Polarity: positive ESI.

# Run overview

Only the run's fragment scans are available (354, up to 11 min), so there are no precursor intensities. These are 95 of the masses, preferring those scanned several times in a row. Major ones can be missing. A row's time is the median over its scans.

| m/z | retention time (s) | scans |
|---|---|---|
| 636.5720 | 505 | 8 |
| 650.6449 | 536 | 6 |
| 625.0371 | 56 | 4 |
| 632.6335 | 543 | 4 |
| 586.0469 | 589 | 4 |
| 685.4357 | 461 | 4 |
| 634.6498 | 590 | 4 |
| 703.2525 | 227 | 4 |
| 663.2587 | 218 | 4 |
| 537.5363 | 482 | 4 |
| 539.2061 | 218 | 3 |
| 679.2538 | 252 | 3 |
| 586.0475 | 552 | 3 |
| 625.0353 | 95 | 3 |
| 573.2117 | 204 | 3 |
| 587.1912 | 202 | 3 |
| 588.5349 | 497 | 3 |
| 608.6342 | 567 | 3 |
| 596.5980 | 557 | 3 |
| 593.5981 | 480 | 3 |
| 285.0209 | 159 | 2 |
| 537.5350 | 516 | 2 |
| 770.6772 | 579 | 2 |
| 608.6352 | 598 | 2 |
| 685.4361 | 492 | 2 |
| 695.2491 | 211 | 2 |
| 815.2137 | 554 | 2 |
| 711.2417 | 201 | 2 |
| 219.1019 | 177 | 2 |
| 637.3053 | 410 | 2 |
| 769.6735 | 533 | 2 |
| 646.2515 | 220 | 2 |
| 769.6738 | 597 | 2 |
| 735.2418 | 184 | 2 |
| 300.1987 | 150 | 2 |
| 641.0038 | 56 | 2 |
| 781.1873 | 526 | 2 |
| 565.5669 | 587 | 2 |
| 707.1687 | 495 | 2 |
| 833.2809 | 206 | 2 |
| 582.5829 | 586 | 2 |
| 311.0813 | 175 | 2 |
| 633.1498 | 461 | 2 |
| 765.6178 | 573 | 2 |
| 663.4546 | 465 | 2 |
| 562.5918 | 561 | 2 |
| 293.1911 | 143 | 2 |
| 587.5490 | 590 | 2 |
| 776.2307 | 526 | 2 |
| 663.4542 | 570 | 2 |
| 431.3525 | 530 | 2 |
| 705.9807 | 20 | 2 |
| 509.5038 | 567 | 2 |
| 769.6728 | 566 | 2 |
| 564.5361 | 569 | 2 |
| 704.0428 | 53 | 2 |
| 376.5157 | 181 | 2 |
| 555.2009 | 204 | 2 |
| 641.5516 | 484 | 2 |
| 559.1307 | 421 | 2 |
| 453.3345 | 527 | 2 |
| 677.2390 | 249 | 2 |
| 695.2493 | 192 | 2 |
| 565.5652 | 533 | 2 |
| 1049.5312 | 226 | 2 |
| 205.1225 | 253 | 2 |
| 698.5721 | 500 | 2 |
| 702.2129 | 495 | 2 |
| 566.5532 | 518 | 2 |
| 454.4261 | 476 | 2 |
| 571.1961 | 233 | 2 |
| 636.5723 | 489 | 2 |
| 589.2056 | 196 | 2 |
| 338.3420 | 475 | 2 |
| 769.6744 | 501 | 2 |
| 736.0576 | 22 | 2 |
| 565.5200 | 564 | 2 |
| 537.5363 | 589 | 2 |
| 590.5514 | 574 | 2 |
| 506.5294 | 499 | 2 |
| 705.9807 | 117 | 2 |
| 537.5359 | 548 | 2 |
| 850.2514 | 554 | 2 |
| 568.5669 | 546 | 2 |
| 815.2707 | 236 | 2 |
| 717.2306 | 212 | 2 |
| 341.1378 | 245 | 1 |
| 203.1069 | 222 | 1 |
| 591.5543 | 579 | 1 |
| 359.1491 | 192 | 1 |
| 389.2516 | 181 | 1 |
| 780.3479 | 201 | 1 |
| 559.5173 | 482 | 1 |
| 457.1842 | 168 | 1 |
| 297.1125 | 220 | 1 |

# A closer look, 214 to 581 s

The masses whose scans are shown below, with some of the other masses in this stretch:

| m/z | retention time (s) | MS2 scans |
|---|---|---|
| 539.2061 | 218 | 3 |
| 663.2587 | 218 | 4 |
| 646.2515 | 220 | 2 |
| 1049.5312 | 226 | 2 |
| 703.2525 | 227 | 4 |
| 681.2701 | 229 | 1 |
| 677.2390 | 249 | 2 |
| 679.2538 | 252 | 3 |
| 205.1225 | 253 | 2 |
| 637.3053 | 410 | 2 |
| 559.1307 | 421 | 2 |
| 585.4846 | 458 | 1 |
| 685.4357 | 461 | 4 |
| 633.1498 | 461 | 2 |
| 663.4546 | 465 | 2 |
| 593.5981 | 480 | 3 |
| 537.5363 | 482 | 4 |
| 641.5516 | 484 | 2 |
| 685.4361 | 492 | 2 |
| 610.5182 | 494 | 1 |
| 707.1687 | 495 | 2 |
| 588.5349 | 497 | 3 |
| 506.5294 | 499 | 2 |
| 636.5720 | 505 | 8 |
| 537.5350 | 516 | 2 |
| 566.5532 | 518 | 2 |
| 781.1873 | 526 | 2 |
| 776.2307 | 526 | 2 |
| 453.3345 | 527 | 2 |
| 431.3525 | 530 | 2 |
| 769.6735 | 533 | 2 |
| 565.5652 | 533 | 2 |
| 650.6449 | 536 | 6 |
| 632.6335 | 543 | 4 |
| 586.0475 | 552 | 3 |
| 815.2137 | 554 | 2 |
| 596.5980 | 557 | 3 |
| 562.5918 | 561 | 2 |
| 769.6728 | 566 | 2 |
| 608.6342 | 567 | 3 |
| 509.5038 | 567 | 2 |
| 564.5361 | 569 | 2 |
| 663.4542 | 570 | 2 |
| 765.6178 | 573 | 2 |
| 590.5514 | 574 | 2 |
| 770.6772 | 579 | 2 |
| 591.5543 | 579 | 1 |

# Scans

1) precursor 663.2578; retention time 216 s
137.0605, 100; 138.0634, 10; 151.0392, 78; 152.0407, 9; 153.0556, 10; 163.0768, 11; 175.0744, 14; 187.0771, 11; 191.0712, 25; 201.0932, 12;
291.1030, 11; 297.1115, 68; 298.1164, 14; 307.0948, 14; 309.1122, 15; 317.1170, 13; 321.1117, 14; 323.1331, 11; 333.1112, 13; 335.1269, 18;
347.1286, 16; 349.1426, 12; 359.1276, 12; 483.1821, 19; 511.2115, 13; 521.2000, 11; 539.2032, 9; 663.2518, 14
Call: Best ion formula, uncertain: C40H39O9+. (p = 0.59).
Peak assignments:
  137.0605 C8H9O2+
  151.0392 C8H7O3+
  153.0556 C8H9O3+
  191.0712 C11H11O3+
  291.1030 C19H15O3+
  297.1115 C18H17O4+
  309.1122 C19H17O4+
  317.1170 C21H17O3+
  321.1117 C20H17O4+
  323.1331 C13H23O9+
  347.1286 C22H19O4+
  349.1426 C22H21O4+
  359.1276 C23H19O4+
  483.1821 C30H27O6+
  511.2115 C32H31O6+
  663.2518 precursor

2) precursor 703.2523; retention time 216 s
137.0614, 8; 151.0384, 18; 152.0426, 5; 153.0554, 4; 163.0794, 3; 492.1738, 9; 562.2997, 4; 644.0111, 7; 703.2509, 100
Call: Best ion formula, uncertain: C40H40NaO10+. A better scan would help confirm this.

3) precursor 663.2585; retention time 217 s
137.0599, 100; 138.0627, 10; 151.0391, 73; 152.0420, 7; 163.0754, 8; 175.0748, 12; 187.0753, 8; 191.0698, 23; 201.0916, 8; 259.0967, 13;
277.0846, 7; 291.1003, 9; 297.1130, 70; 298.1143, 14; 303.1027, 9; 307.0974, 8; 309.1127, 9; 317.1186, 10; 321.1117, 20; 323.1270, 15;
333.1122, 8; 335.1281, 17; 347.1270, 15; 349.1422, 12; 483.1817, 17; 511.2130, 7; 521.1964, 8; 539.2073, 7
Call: Best ion formula, uncertain: C40H39O9+. (p = 0.59).
Peak assignments:
  137.0599 C8H9O2+
  151.0391 C8H7O3+
  163.0754 C10H11O2+
  175.0748 C11H11O2+
  187.0753 C12H11O2+
  191.0698 C11H11O3+
  201.0916 C13H13O2+
  259.0967 C15H15O4+
  297.1130 C18H17O4+
  303.1027 C20H15O3+
  307.0974 C19H15O4+
  309.1127 C19H17O4+
  317.1186 C21H17O3+
  321.1117 C20H17O4+
  323.1270 C20H19O4+
  333.1122 C21H17O4+
  335.1281 C21H19O4+
  347.1270 C22H19O4+
  483.1817 C30H27O6+
  511.2130 C32H31O6+
  521.1964 C33H29O6+
  539.2073 C33H31O7+

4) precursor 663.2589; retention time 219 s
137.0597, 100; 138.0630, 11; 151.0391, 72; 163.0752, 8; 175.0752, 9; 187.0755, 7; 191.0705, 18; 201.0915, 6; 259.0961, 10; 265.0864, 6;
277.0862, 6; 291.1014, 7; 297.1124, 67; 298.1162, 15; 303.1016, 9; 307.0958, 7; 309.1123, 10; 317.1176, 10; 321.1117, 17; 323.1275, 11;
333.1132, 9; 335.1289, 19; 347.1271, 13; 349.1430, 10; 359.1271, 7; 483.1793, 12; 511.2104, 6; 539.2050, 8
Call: Best ion formula, uncertain: C40H39O9+. (p = 0.59).
Peak assignments:
  137.0597 C8H9O2+
  151.0391 C8H7O3+
  163.0752 C10H11O2+
  175.0752 C11H11O2+
  187.0755 C12H11O2+
  191.0705 C11H11O3+
  201.0915 C13H13O2+
  259.0961 C15H15O4+
  265.0864 C17H13O3+
  277.0862 C18H13O3+
  291.1014 C19H15O3+
  297.1124 C18H17O4+
  303.1016 C20H15O3+
  307.0958 C19H15O4+
  309.1123 C19H17O4+
  317.1176 C21H17O3+
  321.1117 C20H17O4+
  323.1275 C20H19O4+
  333.1132 C21H17O4+
  335.1289 C21H19O4+
  347.1271 C22H19O4+
  349.1430 C22H21O4+
  359.1271 C23H19O4+
  483.1793 C30H27O6+
  511.2104 C32H31O6+

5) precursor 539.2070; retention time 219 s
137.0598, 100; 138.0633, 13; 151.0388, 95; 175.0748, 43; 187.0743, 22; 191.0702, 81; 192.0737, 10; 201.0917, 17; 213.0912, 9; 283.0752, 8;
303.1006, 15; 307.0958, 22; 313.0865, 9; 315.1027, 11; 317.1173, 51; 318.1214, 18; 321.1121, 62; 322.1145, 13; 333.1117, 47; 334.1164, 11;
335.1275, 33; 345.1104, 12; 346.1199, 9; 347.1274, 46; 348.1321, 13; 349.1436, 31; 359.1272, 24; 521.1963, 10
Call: Neutral losses: H2O to 521.1963. Formula: undetermined. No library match.

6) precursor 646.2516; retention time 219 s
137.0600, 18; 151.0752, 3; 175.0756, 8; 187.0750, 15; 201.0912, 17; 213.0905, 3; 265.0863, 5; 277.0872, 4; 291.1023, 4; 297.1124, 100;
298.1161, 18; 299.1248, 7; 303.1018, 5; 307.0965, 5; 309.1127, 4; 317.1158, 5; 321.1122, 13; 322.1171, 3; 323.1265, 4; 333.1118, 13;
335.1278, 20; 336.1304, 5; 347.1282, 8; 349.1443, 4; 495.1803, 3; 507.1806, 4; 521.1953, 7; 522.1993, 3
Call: Fragments with one fitting formula: 137.0600 C8H9O2+. Formula: undetermined. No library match.

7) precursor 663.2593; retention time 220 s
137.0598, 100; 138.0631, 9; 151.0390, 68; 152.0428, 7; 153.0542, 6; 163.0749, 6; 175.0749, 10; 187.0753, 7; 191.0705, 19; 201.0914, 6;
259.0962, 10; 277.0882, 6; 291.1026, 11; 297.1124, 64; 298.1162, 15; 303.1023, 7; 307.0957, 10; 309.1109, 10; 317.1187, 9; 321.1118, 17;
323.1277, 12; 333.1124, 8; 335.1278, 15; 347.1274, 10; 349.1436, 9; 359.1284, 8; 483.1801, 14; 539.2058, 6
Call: Best ion formula, uncertain: C40H39O9+. (p = 0.59).
Peak assignments:
  137.0598 C8H9O2+
  151.0390 C8H7O3+
  153.0542 C8H9O3+
  163.0749 C10H11O2+
  175.0749 C11H11O2+
  187.0753 C12H11O2+
  191.0705 C11H11O3+
  201.0914 C13H13O2+
  259.0962 C15H15O4+
  291.1026 C19H15O3+
  297.1124 C18H17O4+
  303.1023 C20H15O3+
  307.0957 C19H15O4+
  317.1187 C21H17O3+
  321.1118 C20H17O4+
  323.1277 C20H19O4+
  333.1124 C21H17O4+
  335.1278 C21H19O4+
  347.1274 C22H19O4+
  349.1436 C22H21O4+
  359.1284 C23H19O4+
  483.1801 C30H27O6+
  539.2058 C33H31O7+

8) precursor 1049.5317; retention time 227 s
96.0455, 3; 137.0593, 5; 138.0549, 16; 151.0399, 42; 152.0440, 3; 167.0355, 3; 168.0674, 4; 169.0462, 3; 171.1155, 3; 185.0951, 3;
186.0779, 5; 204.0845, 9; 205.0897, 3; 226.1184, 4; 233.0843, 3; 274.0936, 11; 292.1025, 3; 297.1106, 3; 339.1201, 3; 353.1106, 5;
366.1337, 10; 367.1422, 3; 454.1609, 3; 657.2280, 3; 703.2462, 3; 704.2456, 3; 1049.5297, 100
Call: The ion is C52H82NaO20+. Another ion of the same compound would help confirm this.

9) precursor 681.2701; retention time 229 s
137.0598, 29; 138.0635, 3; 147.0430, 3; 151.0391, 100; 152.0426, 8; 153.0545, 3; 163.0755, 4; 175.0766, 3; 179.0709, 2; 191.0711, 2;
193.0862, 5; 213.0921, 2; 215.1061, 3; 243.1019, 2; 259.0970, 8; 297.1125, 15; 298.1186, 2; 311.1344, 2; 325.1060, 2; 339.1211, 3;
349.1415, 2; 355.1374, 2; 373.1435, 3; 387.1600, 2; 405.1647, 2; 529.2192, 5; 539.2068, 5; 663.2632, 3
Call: [M+H]+ of C40H40O10; best candidate, uncertain: Ramonanin B, (rel)-, C=C1C(c2ccc(O)c(OC)c2)OC(c2ccc(O)c(OC)c2)C12CCC1=C(C2)C(c2ccc(O)c(OC)c2)OC1c1ccc(O)c(OC)c1. (p = 0.68).
Ranked candidates for C40H40O10 [M+H]+:
  0.68 Ramonanin B, (rel)-, C=C1C(c2ccc(O)c(OC)c2)OC(c2ccc(O)c(OC)c2)C12CCC1=C(C2)C(c2ccc(O)c(OC)c2)OC1c1ccc(O)c(OC)c1
  0.32 something else
Peak assignments:
  137.0598 C8H9O2+
  151.0391 C8H7O3+
  193.0862 C11H13O3+
  259.0970 C15H15O4+
  297.1125 C18H17O4+
  539.2068 C33H31O7+

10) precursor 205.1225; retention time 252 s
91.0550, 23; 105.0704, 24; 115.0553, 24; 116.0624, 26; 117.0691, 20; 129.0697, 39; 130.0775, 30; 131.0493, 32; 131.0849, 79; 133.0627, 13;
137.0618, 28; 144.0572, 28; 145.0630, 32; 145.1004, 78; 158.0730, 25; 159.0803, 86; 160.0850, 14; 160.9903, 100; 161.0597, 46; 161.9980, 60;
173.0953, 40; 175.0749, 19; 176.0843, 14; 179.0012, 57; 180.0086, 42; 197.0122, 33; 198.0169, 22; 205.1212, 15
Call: The ion is C13H17O2+. A better scan would help confirm this. (p = 0.94).
Ranked candidates for C13H18O3 [M+H-H2O]+:
  0.16 4-[2-(hydroxymethyl)-3-methylbut-1-enyl]-2-methoxyphenol, COc1cc(C=C(CO)C(C)C)ccc1O
  0.03 5-[2-(hydroxymethyl)-3-methylbut-1-enyl]-2-methoxyphenol, COc1ccc(C=C(CO)C(C)C)cc1O
  0.81 something else
Peak assignments:
  91.0550 C7H7+
  105.0704 C8H9+
  115.0553 C9H7+
  116.0624 C9H8+•
  117.0691 C9H9+
  129.0697 C10H9+
  130.0775 C10H10+•
  131.0493 C9H7O+
  131.0849 C10H11+
  144.0572 C10H8O+•
  145.1004 C11H13+
  158.0730 C11H10O+•
  159.0803 C11H11O+
  161.0597 C10H9O2+
  175.0749 C11H11O2+
  176.0843 C11H12O2+•
  205.1212 precursor

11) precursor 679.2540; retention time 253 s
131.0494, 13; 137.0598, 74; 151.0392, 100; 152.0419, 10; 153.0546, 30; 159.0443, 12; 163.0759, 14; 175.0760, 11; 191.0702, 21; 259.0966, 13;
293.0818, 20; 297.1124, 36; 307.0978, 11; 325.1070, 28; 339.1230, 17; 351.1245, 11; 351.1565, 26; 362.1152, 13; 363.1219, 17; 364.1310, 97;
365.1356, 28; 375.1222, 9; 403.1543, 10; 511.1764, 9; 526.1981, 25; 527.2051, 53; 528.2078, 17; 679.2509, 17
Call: Fragments with one fitting formula: 153.0546 C8H9O3+. Formula candidates: C26H44N2NaO17+ 0.10; C28H43N2O17+ 0.08. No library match.

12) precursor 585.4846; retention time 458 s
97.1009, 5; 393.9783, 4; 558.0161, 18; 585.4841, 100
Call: Best ion formula, uncertain: C36H66NaO4+. Another ion of the same compound would help confirm this.

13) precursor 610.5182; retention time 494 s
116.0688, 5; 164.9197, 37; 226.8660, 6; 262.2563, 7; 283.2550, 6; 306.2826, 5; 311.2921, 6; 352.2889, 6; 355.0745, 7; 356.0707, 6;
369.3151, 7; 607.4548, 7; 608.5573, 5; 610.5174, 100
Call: Best ion formula, uncertain: C38H69NNaO3+. Another ion of the same compound would help confirm this.

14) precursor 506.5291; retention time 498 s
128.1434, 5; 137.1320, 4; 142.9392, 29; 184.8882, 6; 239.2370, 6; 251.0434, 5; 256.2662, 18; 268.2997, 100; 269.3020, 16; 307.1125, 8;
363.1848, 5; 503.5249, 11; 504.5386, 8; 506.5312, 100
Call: Tentatively N-[(Z)-octadec-9-enyl]hexadecanamide, CCCCCCCCC=CCCCCCCCCNC(=O)CCCCCCCCCCCCCCC or a related isomer (C34H67NO, [M+H]+). A better scan would help confirm this. (p = 0.53).
Peak assignments:
  128.1434 C8H18N+
  137.1320 C10H17+
  239.2370 C16H31O+
  268.2997 C18H38N+
  506.5312 precursor

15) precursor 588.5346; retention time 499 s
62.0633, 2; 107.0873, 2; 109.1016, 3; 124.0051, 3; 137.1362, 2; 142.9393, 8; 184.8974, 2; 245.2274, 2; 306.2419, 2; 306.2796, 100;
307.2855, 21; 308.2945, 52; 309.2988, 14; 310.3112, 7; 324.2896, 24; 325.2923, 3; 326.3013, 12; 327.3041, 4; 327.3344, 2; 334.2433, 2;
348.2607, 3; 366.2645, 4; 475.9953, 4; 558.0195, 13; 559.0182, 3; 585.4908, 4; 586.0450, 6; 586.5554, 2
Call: Ion C38H70NO3+, likely [M+H]+ of C38H69NO3; structure open. (p = 0.81).
Ranked candidates for C38H69NO3 [M+H]+:
  0.14 CCCCCC=CCC=CCCCCCCCC(=O)NCCOC(=O)CCCCCCCC=CCCCCCCCC (in silico)
  0.86 something else
Peak assignments:
  306.2796 C20H36NO+
  308.2945 C20H38NO+
  310.3112 C20H40NO+
  324.2896 C20H38NO2+

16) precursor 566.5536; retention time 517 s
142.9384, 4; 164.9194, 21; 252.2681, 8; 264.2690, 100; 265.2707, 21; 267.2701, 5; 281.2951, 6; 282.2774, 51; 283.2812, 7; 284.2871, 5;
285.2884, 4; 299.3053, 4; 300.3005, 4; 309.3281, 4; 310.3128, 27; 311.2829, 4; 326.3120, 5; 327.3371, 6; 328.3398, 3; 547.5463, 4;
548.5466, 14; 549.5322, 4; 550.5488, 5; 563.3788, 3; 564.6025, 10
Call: The ion is C36H72NO3+. A better scan would help confirm this.

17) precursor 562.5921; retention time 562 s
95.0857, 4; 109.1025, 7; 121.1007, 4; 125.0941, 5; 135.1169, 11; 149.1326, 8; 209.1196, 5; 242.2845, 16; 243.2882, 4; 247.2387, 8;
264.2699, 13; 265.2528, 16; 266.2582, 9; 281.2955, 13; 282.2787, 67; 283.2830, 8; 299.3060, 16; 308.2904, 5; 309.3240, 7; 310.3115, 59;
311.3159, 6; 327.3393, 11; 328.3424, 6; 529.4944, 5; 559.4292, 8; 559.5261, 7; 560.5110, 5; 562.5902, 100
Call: Best ion formula, uncertain: C38H76NO+. (p = 0.76).
Ranked candidates for C38H75NO [M+H]+:
  0.15 N-hexadecyldocos-13-enamide, CCCCCCCCC=CCCCCCCCCCCCC(=O)NCCCCCCCCCCCCCCCC
  0.85 something else
Peak assignments:
  95.0857 C7H11+
  121.1007 C9H13+
  135.1169 C10H15+
  149.1326 C11H17+
  242.2845 C16H36N+
  264.2699 C18H34N+
  265.2528 C18H33O+
  282.2787 C18H36NO+
  310.3115 C20H40NO+
  562.5902 precursor

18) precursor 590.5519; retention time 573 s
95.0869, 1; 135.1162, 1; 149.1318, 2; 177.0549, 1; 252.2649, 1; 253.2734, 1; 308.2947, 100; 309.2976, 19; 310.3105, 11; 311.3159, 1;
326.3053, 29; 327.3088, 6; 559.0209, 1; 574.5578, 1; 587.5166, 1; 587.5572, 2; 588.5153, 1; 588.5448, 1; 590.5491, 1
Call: Tentatively 2-[(9Z)-octadecenoylamino]ethyl (9Z)-octadecenoate, CCCCCCCCC=CCCCCCCCC(=O)NCCOC(=O)CCCCCCCC=CCCCCCCCC or a related isomer (C38H71NO3, [M+H]+). (p = 0.60). Likely class: Fatty Acyls.
Peak assignments:
  308.2947 C20H38NO+
  310.3105 C20H40NO+
  326.3053 C20H40NO2+
  590.5491 precursor

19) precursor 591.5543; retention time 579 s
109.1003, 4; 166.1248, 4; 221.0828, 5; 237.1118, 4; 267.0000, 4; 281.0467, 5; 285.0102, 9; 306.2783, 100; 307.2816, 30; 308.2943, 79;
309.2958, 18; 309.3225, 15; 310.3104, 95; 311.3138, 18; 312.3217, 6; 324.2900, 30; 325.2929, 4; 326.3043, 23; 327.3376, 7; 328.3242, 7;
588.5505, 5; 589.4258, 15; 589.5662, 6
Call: The ion is C38H72NO3+. What was isolated is the M+1 isotope of that ion.

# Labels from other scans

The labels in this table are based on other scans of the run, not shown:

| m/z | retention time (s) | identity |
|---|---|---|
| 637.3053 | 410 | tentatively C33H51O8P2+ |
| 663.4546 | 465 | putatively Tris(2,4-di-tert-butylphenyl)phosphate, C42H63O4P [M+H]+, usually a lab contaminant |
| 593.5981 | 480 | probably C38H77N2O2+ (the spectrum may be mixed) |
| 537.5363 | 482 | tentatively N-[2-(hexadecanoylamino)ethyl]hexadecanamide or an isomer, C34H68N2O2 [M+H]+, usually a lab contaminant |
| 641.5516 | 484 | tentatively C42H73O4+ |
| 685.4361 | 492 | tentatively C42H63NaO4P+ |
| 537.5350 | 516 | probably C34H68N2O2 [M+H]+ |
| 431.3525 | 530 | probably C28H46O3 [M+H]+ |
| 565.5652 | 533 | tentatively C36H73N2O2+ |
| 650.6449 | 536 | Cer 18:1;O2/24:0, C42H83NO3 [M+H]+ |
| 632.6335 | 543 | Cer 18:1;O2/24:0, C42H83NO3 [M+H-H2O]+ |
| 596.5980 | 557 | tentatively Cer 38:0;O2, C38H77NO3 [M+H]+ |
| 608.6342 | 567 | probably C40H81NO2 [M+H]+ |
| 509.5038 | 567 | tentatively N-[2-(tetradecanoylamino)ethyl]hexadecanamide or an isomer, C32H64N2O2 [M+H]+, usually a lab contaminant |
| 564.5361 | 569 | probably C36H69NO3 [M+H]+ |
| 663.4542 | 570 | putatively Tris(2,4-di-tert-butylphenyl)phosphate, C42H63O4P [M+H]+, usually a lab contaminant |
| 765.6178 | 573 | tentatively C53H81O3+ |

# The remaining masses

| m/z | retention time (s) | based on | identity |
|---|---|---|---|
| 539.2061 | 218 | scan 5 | unassigned |
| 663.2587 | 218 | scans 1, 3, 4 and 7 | tentatively C40H39O9+ |
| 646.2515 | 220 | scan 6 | unassigned |
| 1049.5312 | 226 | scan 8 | probably C52H82NaO20+ |
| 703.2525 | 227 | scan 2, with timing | probably [M+Na]+ of the molecule that gives 681.2701 (tentatively Ramonanin B, (rel)-) |
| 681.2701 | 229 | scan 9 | tentatively Ramonanin B, (rel)-, C40H40O10 [M+H]+ |
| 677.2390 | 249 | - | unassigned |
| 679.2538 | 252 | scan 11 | unassigned |
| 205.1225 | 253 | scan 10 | probably C13H17O2+ |
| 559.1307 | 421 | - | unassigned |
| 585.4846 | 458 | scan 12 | tentatively C36H66NaO4+ |
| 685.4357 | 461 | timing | probably [M+Na]+ of the molecule that gives 663.4546 (putatively Tris(2,4-di-tert-butylphenyl)phosphate), usually a lab contaminant |
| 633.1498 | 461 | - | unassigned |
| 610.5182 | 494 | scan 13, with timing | probably [M+Na]+ of the molecule that gives 588.5349 (C38H69NO3) |
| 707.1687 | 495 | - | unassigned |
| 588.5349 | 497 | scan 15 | probably C38H69NO3 [M+H]+ |
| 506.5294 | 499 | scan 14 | tentatively N-[(Z)-octadec-9-enyl]hexadecanamide or an isomer, C34H67NO [M+H]+ |
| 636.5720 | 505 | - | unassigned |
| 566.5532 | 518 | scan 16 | probably C36H72NO3+ |
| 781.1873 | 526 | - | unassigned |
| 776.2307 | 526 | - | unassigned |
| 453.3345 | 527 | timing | probably [M+Na]+ of the molecule that gives 431.3525 (C28H46O3) |
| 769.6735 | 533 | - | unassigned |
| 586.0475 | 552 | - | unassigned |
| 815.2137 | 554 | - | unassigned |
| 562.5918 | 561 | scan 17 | tentatively C38H76NO+ |
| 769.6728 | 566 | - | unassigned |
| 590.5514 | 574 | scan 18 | tentatively 2-[(9Z)-octadecenoylamino]ethyl (9Z)-octadecenoate or an isomer, C38H71NO3 [M+H]+ |
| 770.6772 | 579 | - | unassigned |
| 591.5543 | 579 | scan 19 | perhaps an isotope peak of C38H72NO3+ |

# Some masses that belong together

- At 229 s, 2 masses probably come from one molecule, tentatively Ramonanin B, (rel)- (C40H40O10): 681.2701 [M+H]+ and 703.2525 [M+Na]+.
- At 465 s, 2 masses probably come from one molecule, putatively Tris(2,4-di-tert-butylphenyl)phosphate (C42H63O4P), usually a lab contaminant: 663.4546 [M+H]+ and 685.4357 [M+Na]+.
- At 497 s, 2 masses probably come from one molecule, C38H69NO3: 588.5349 [M+H]+ and 610.5182 [M+Na]+.
- At 530 s, 2 masses probably come from one molecule, C28H46O3: 431.3525 [M+H]+ and 453.3345 [M+Na]+.